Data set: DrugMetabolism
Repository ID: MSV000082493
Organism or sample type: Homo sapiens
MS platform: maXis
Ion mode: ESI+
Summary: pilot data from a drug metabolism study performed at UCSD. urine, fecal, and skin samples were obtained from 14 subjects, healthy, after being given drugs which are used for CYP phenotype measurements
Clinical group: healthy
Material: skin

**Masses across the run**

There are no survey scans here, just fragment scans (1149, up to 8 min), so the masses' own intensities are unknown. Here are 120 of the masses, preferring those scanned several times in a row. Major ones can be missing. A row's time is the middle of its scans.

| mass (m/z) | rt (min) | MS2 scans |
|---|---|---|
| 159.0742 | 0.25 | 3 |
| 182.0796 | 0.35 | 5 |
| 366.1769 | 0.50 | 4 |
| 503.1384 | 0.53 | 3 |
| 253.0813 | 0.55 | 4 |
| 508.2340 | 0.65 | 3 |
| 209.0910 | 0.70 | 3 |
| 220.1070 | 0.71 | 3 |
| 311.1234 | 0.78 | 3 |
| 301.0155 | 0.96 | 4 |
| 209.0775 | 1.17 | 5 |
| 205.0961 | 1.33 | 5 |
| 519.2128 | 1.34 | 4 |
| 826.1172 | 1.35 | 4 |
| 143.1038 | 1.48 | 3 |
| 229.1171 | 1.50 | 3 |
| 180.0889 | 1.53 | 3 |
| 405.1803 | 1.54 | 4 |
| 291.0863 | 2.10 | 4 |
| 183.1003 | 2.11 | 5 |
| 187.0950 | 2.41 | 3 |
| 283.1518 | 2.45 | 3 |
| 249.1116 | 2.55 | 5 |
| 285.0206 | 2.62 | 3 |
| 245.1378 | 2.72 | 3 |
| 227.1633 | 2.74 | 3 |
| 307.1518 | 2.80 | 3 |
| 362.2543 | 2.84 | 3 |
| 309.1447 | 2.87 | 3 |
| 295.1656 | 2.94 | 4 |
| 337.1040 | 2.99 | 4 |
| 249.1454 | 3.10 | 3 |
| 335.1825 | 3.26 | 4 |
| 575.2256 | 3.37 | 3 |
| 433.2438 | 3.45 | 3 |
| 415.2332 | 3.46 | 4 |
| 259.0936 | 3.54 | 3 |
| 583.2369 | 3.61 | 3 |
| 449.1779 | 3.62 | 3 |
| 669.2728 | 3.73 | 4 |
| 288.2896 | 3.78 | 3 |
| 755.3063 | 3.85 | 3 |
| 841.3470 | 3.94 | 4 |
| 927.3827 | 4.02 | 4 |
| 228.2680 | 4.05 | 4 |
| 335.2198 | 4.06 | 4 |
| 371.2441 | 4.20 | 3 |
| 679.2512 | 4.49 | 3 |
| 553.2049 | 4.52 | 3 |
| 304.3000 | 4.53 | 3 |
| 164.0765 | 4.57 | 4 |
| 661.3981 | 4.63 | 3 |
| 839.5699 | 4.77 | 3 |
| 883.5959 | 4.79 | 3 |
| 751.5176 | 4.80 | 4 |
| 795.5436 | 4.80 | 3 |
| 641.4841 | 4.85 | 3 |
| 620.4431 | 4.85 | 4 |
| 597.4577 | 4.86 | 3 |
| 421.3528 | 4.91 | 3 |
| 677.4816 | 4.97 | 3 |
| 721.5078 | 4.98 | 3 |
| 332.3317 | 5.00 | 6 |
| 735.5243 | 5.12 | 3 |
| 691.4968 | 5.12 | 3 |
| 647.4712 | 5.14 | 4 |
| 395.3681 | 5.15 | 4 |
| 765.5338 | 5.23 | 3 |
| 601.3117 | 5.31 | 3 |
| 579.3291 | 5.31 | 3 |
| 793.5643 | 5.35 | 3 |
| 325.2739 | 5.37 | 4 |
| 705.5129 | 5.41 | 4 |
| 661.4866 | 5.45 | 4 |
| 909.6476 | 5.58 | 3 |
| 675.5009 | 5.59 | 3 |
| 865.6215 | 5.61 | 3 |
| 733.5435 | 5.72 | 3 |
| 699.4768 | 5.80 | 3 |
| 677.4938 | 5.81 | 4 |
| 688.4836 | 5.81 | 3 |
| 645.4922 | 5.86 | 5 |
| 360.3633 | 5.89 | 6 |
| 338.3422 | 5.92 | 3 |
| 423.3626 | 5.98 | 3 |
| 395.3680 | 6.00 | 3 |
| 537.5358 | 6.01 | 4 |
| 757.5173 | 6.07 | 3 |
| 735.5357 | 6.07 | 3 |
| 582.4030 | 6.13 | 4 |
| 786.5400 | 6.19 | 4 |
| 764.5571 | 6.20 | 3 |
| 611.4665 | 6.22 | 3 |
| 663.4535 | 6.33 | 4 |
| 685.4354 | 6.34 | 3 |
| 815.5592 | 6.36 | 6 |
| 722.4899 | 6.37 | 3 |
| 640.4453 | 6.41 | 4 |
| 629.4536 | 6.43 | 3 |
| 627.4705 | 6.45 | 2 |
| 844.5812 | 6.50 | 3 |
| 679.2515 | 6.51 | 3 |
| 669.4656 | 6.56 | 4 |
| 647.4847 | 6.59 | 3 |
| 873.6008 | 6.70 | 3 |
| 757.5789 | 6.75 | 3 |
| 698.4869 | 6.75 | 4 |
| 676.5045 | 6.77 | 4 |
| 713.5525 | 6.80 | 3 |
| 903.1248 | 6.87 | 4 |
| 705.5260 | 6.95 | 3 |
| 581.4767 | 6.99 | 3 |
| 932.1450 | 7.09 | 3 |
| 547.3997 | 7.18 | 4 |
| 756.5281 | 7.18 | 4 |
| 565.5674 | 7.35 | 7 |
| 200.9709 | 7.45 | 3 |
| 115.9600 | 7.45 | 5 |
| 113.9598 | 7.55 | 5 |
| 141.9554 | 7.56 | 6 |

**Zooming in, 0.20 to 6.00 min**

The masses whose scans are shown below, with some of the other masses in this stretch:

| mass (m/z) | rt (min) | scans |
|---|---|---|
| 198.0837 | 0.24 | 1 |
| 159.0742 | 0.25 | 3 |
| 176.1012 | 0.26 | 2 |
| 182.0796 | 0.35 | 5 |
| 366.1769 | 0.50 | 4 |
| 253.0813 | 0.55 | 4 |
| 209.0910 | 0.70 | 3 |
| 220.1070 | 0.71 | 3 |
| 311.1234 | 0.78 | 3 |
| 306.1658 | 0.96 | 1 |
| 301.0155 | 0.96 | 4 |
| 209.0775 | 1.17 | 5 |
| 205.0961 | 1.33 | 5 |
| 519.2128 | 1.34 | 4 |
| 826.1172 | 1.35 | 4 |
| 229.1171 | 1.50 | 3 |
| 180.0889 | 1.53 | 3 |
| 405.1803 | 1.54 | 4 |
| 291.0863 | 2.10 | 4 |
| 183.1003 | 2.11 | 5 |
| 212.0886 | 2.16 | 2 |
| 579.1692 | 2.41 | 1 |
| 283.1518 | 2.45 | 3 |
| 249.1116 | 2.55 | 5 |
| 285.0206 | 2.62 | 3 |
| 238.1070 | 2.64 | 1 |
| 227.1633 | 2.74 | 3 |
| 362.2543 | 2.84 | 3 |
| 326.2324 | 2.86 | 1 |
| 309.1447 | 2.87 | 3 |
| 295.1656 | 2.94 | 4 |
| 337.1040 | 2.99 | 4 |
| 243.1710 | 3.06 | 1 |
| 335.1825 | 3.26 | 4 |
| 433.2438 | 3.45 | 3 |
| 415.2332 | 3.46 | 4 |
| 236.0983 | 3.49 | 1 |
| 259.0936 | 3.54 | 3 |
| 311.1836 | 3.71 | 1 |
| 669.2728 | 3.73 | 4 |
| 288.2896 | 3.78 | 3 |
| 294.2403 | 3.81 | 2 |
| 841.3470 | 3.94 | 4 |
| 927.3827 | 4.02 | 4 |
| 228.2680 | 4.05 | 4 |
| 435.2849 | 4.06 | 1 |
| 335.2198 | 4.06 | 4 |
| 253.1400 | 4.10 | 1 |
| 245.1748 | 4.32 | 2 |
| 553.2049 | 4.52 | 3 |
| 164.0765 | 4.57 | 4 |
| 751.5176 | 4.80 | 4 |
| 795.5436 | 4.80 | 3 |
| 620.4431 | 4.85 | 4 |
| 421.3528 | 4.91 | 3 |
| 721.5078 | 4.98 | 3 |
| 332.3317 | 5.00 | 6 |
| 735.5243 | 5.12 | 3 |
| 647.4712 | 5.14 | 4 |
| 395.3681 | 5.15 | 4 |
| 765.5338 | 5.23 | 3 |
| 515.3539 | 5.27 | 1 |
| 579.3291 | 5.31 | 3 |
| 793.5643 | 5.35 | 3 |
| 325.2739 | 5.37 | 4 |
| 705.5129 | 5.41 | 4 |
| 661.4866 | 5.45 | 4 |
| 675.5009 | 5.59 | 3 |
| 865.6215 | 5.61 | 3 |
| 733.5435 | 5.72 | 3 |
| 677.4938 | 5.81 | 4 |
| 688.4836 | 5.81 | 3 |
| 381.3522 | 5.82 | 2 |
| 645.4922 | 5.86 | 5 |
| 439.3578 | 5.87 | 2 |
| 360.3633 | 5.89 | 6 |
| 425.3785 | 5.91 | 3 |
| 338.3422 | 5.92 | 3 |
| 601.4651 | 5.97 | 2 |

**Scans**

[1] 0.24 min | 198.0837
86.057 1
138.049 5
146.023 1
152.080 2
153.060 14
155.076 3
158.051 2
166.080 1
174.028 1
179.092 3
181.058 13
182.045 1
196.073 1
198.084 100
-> Tentative composition C6H13N3NaO3+. A better scan would help confirm this.

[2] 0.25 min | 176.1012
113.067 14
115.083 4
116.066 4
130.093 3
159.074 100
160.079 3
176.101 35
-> Neutral formula C6H13N3O3 ([M+H]+); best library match Citrulline, SMILES NC(=O)NCCCC(N)C(=O)O. Belongs to Organic acids and derivatives > Carboxylic acids and derivatives.
Assigned peaks: 176.101 C6H14N3O3+ (precursor) | 159.074 C6H11N2O3+ loss of NH3

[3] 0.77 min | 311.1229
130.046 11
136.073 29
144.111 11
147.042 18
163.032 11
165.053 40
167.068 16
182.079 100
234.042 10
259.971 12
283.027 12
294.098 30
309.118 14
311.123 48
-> Likely Glutamyltyrosine, NC(CCC(=O)NC(Cc1ccc(O)cc1)C(=O)O)C(=O)O or a close isomer (C14H18N2O6, [M+H]+). (p = 0.74). Likely class: Carboxylic acids and derivatives.
Ranked candidates for C14H18N2O6 [M+H]+: Glutamyltyrosine, NC(CCC(=O)NC(Cc1ccc(O)cc1)C(=O)O)C(=O)O 0.45 | alpha-Glutamyl-Tyrosine, NC(CCC(=O)O)C(=O)NC(Cc1ccc(O)cc1)C(=O)O 0.07 | NC(CCC(=O)NC(Cc1cccc(O)c1)C(=O)O)C(=O)O (in silico) 0.05 | not listed 0.43
Assigned peaks: 294.098 C14H16NO6+ loss of NH3 | 182.079 C9H12NO3+ loss of C5H7NO3 | 167.068 C9H11O3+ loss of C5H8N2O3 | 165.053 C9H9O3+ loss of C5H10N2O3 | 147.042 C9H7O2+ loss of C5H12N2O4

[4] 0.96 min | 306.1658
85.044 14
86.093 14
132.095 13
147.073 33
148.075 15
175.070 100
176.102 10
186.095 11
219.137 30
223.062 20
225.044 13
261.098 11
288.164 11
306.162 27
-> Ion formula C12H24N3O6+; adduct and structure open. A better scan would help confirm this.

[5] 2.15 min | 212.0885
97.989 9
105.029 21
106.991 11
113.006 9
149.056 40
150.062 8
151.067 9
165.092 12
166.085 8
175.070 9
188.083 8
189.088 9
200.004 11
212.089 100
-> Ion formula C8H15NNaO4+; adduct and structure open. Another ion of the same compound would help confirm this.

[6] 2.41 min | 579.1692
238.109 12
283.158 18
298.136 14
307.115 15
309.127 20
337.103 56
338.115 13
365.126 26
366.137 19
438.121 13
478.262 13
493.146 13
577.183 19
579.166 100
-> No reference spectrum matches. Candidate ion formulas, none certain: C31H33O7P2+, score 0.10.

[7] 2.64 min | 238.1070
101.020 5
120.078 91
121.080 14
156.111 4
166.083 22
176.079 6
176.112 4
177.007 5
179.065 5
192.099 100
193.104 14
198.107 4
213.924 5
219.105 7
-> Tentatively N-lactoyl-phenylalanine, CC(O)C(=O)NC(Cc1ccccc1)C(=O)O or a related isomer (C12H15NO4, [M+H]+). (p = 0.59). Likely class: Carboxylic acids and derivatives. A better scan would help confirm this.
Ranked candidates for C12H15NO4 [M+H]+: N-lactoyl-phenylalanine, CC(O)C(=O)NC(Cc1ccccc1)C(=O)O 0.29 | 3-hydroxypropionyl phenylalanine, O=C(CCO)NC(Cc1ccccc1)C(=O)O 0.05 | not listed 0.66
Assigned peaks: 192.099 C11H14NO2+ loss of CH2O2

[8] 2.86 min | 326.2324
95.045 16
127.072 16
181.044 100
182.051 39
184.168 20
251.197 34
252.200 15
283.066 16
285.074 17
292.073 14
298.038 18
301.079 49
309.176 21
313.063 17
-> Tentative composition C18H32NO4+. A better scan would help confirm this. Some main peaks are unassigned, so the spectrum may be mixed.

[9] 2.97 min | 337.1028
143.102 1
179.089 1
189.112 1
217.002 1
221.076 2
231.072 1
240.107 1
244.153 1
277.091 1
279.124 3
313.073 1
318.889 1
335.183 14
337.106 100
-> Tentative composition C18H18NaO5+. Another ion of the same compound would help confirm this.

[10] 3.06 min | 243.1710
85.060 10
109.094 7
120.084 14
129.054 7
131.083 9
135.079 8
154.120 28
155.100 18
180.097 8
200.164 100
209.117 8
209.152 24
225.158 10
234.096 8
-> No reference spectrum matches. Candidate ion formulas, none certain: C12H23N2O3+, score 0.36. Neutral losses: HNCO to 200.164.

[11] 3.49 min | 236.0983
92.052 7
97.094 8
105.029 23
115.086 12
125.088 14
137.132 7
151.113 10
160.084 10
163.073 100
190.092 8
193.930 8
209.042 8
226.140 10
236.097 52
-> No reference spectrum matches. Formula: undetermined. Fragments with one fitting formula: 115.086 C5H11N2O+.

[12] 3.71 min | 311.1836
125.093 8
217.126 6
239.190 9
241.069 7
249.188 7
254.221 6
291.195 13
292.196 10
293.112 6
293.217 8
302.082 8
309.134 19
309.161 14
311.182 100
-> Tentative composition C17H27O5+. A better scan would help confirm this.

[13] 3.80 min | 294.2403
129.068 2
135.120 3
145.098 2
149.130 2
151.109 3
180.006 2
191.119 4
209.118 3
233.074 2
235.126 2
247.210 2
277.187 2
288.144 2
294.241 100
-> Tentative composition C16H33NNaO2+. Another ion of the same compound would help confirm this.

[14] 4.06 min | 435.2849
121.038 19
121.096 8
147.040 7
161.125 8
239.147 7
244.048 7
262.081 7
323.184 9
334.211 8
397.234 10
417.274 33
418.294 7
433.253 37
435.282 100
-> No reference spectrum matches. Formula: undetermined. Neutral losses: H2O to 417.274.

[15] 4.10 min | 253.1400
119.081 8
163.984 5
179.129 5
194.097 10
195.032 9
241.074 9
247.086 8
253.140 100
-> Ion formula C12H22NaO4+; adduct and structure open. Another ion of the same compound would help confirm this.

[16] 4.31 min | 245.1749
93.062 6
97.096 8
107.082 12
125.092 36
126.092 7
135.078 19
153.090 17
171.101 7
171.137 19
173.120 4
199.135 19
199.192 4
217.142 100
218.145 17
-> Ion formula C13H25O4+; adduct and structure open. A better scan would help confirm this.

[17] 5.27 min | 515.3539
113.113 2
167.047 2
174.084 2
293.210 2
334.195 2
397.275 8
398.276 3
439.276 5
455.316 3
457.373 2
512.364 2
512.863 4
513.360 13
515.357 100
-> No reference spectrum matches. Formula: undetermined.

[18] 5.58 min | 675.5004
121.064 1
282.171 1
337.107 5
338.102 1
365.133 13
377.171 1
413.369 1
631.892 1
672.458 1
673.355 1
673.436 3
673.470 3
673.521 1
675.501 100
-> Tentative composition C35H72NaO10+. Another ion of the same compound would help confirm this.

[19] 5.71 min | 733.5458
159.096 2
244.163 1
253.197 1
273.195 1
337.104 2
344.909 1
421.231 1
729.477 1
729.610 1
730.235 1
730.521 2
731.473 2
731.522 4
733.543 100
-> Tentative composition C39H78N2O8P+. Another ion of the same compound would help confirm this.

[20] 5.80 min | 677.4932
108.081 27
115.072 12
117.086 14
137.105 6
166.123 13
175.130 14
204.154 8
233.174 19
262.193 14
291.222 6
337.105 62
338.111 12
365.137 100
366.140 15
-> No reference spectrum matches. Formula: undetermined. Fragments with one fitting formula: 166.123 C10H16NO+, 108.081 C7H10N+.

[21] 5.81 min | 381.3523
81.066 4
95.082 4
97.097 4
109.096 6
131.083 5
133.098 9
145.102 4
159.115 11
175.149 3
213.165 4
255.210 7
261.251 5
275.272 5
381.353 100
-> Tentative composition C28H45+.

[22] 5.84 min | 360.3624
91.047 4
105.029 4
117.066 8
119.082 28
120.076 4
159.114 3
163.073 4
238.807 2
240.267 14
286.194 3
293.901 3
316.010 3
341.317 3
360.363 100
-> Tentative composition C25H46N+.

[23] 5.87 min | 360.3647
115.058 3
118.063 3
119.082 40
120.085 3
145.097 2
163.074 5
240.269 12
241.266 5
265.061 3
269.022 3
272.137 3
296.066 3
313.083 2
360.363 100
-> Tentative composition C25H46N+. A better scan would help confirm this.

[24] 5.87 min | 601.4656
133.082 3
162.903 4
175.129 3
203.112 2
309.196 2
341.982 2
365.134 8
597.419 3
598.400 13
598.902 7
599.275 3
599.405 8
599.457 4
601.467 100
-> Tentative composition C32H66NaO8+. Another ion of the same compound would help confirm this.

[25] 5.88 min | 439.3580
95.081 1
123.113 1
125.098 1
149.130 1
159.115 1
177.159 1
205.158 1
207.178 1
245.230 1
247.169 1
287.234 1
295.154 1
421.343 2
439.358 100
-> Tentative composition C30H47O2+.

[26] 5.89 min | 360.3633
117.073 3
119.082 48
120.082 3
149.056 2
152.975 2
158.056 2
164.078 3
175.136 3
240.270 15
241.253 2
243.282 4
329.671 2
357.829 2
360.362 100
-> Tentative composition C25H46N+. A better scan would help confirm this.

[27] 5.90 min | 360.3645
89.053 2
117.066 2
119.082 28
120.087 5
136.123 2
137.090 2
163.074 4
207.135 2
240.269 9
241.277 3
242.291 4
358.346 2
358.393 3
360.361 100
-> Tentative composition C25H46N+. A better scan would help confirm this.

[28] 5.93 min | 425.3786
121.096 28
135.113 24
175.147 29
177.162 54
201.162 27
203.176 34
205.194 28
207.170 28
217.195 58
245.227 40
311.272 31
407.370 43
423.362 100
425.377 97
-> Ion formula C30H49O+; adduct and structure open.

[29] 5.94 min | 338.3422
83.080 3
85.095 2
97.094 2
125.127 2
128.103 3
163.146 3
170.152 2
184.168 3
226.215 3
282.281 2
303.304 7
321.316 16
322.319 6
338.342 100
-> Tentatively the lipid FA 22:1 amide (C22H43NO, [M+H]+). A better scan would help confirm this. (p = 0.53).
Assigned peaks: 338.342 C22H44NO+ (precursor) | 321.316 C22H41O+ loss of NH3 | 303.304 C22H39+ loss of H2O + NH3 | 282.281 C18H36NO+ loss of C4H8 | 226.215 C14H28NO+ loss of C8H16 | 184.168 C11H22NO+ loss of C11H22 | 170.152 C10H20NO+ loss of C12H24 | 163.146 C12H19+

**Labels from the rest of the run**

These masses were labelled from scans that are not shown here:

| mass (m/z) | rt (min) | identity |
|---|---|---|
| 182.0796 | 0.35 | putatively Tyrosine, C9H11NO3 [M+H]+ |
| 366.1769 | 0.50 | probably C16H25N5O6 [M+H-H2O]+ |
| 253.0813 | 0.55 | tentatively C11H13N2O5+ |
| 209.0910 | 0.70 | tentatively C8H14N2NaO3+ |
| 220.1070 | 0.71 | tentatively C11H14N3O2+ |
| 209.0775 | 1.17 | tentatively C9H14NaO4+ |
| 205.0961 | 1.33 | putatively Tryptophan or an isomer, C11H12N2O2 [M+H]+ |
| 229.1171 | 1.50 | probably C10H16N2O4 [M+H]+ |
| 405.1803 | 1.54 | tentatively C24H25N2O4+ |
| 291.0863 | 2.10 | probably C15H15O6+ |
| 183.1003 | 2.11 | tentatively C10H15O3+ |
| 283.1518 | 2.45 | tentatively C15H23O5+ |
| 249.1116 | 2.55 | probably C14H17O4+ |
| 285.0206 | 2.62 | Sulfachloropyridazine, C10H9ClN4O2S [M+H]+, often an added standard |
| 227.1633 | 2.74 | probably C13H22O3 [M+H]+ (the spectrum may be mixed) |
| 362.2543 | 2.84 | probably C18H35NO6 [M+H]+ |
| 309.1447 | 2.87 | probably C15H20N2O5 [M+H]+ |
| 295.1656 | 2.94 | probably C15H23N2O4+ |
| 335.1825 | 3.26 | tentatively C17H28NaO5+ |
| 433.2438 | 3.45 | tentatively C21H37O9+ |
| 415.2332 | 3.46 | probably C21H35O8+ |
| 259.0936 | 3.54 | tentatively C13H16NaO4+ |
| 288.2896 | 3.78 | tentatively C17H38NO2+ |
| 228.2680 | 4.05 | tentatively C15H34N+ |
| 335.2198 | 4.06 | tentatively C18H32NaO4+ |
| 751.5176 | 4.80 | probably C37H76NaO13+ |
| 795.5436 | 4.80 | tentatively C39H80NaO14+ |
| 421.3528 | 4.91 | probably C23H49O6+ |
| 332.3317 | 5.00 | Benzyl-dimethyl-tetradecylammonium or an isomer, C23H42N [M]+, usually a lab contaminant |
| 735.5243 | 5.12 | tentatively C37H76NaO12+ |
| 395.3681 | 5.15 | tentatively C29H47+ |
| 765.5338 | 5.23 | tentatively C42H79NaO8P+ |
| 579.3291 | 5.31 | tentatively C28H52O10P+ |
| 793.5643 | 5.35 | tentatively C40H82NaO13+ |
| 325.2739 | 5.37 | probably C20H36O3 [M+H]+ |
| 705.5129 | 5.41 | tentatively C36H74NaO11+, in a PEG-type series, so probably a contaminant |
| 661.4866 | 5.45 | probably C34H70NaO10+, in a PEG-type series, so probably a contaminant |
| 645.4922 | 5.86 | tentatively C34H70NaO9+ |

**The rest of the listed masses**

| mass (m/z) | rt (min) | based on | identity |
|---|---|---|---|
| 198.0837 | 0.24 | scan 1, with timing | probably [M+Na]+ of the molecule that gives 176.1012 (putatively Citrulline) |
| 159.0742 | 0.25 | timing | probably [M+H-NH3]+ of the molecule that gives 176.1012 (putatively Citrulline) |
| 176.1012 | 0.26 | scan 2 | putatively Citrulline, C6H13N3O3 [M+H]+ |
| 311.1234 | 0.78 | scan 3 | likely Glutamyltyrosine or an isomer, C14H18N2O6 [M+H]+ |
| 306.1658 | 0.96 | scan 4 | probably C12H24N3O6+ |
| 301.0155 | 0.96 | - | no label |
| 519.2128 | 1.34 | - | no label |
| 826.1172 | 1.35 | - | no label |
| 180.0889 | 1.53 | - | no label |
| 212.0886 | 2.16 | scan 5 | probably C8H15NNaO4+ |
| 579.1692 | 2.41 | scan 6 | no label |
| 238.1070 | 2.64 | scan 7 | tentatively N-lactoyl-phenylalanine or an isomer, C12H15NO4 [M+H]+ |
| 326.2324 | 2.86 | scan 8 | tentatively C18H32NO4+ (the spectrum may be mixed) |
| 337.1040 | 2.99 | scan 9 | tentatively C18H18NaO5+ |
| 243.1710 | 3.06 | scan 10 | no label |
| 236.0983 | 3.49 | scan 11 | no label |
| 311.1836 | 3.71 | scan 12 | tentatively C17H27O5+ |
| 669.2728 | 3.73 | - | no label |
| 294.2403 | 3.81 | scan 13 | tentatively C16H33NNaO2+ |
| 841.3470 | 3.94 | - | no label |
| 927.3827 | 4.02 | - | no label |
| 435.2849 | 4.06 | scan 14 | no label |
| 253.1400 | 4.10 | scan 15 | probably C12H22NaO4+ |
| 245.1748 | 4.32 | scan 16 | probably C13H25O4+ |
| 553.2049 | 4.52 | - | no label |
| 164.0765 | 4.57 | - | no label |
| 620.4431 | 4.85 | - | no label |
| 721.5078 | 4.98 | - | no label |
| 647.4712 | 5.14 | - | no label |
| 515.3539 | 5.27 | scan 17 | no label |
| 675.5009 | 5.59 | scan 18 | tentatively C35H72NaO10+, in a PEG-type series, so probably a contaminant |
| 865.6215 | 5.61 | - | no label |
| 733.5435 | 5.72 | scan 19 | tentatively C39H78N2O8P+ |
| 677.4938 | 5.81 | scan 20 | no label |
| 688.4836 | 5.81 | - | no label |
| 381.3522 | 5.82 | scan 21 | tentatively C28H45+ |
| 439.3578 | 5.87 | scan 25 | tentatively C30H47O2+ |
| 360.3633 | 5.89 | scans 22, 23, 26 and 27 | tentatively C25H46N+ |
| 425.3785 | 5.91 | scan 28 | probably C30H49O+ |
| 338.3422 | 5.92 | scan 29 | tentatively FA 22:1 amide, C22H43NO [M+H]+, usually a lab contaminant |
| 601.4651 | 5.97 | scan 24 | tentatively C32H66NaO8+ |

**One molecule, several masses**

- At 0.26 min, 3 masses probably come from one molecule, putatively Citrulline (C6H13N3O3): 176.1012 [M+H]+, 198.0837 [M+Na]+ and 159.0742 [M+H-NH3]+.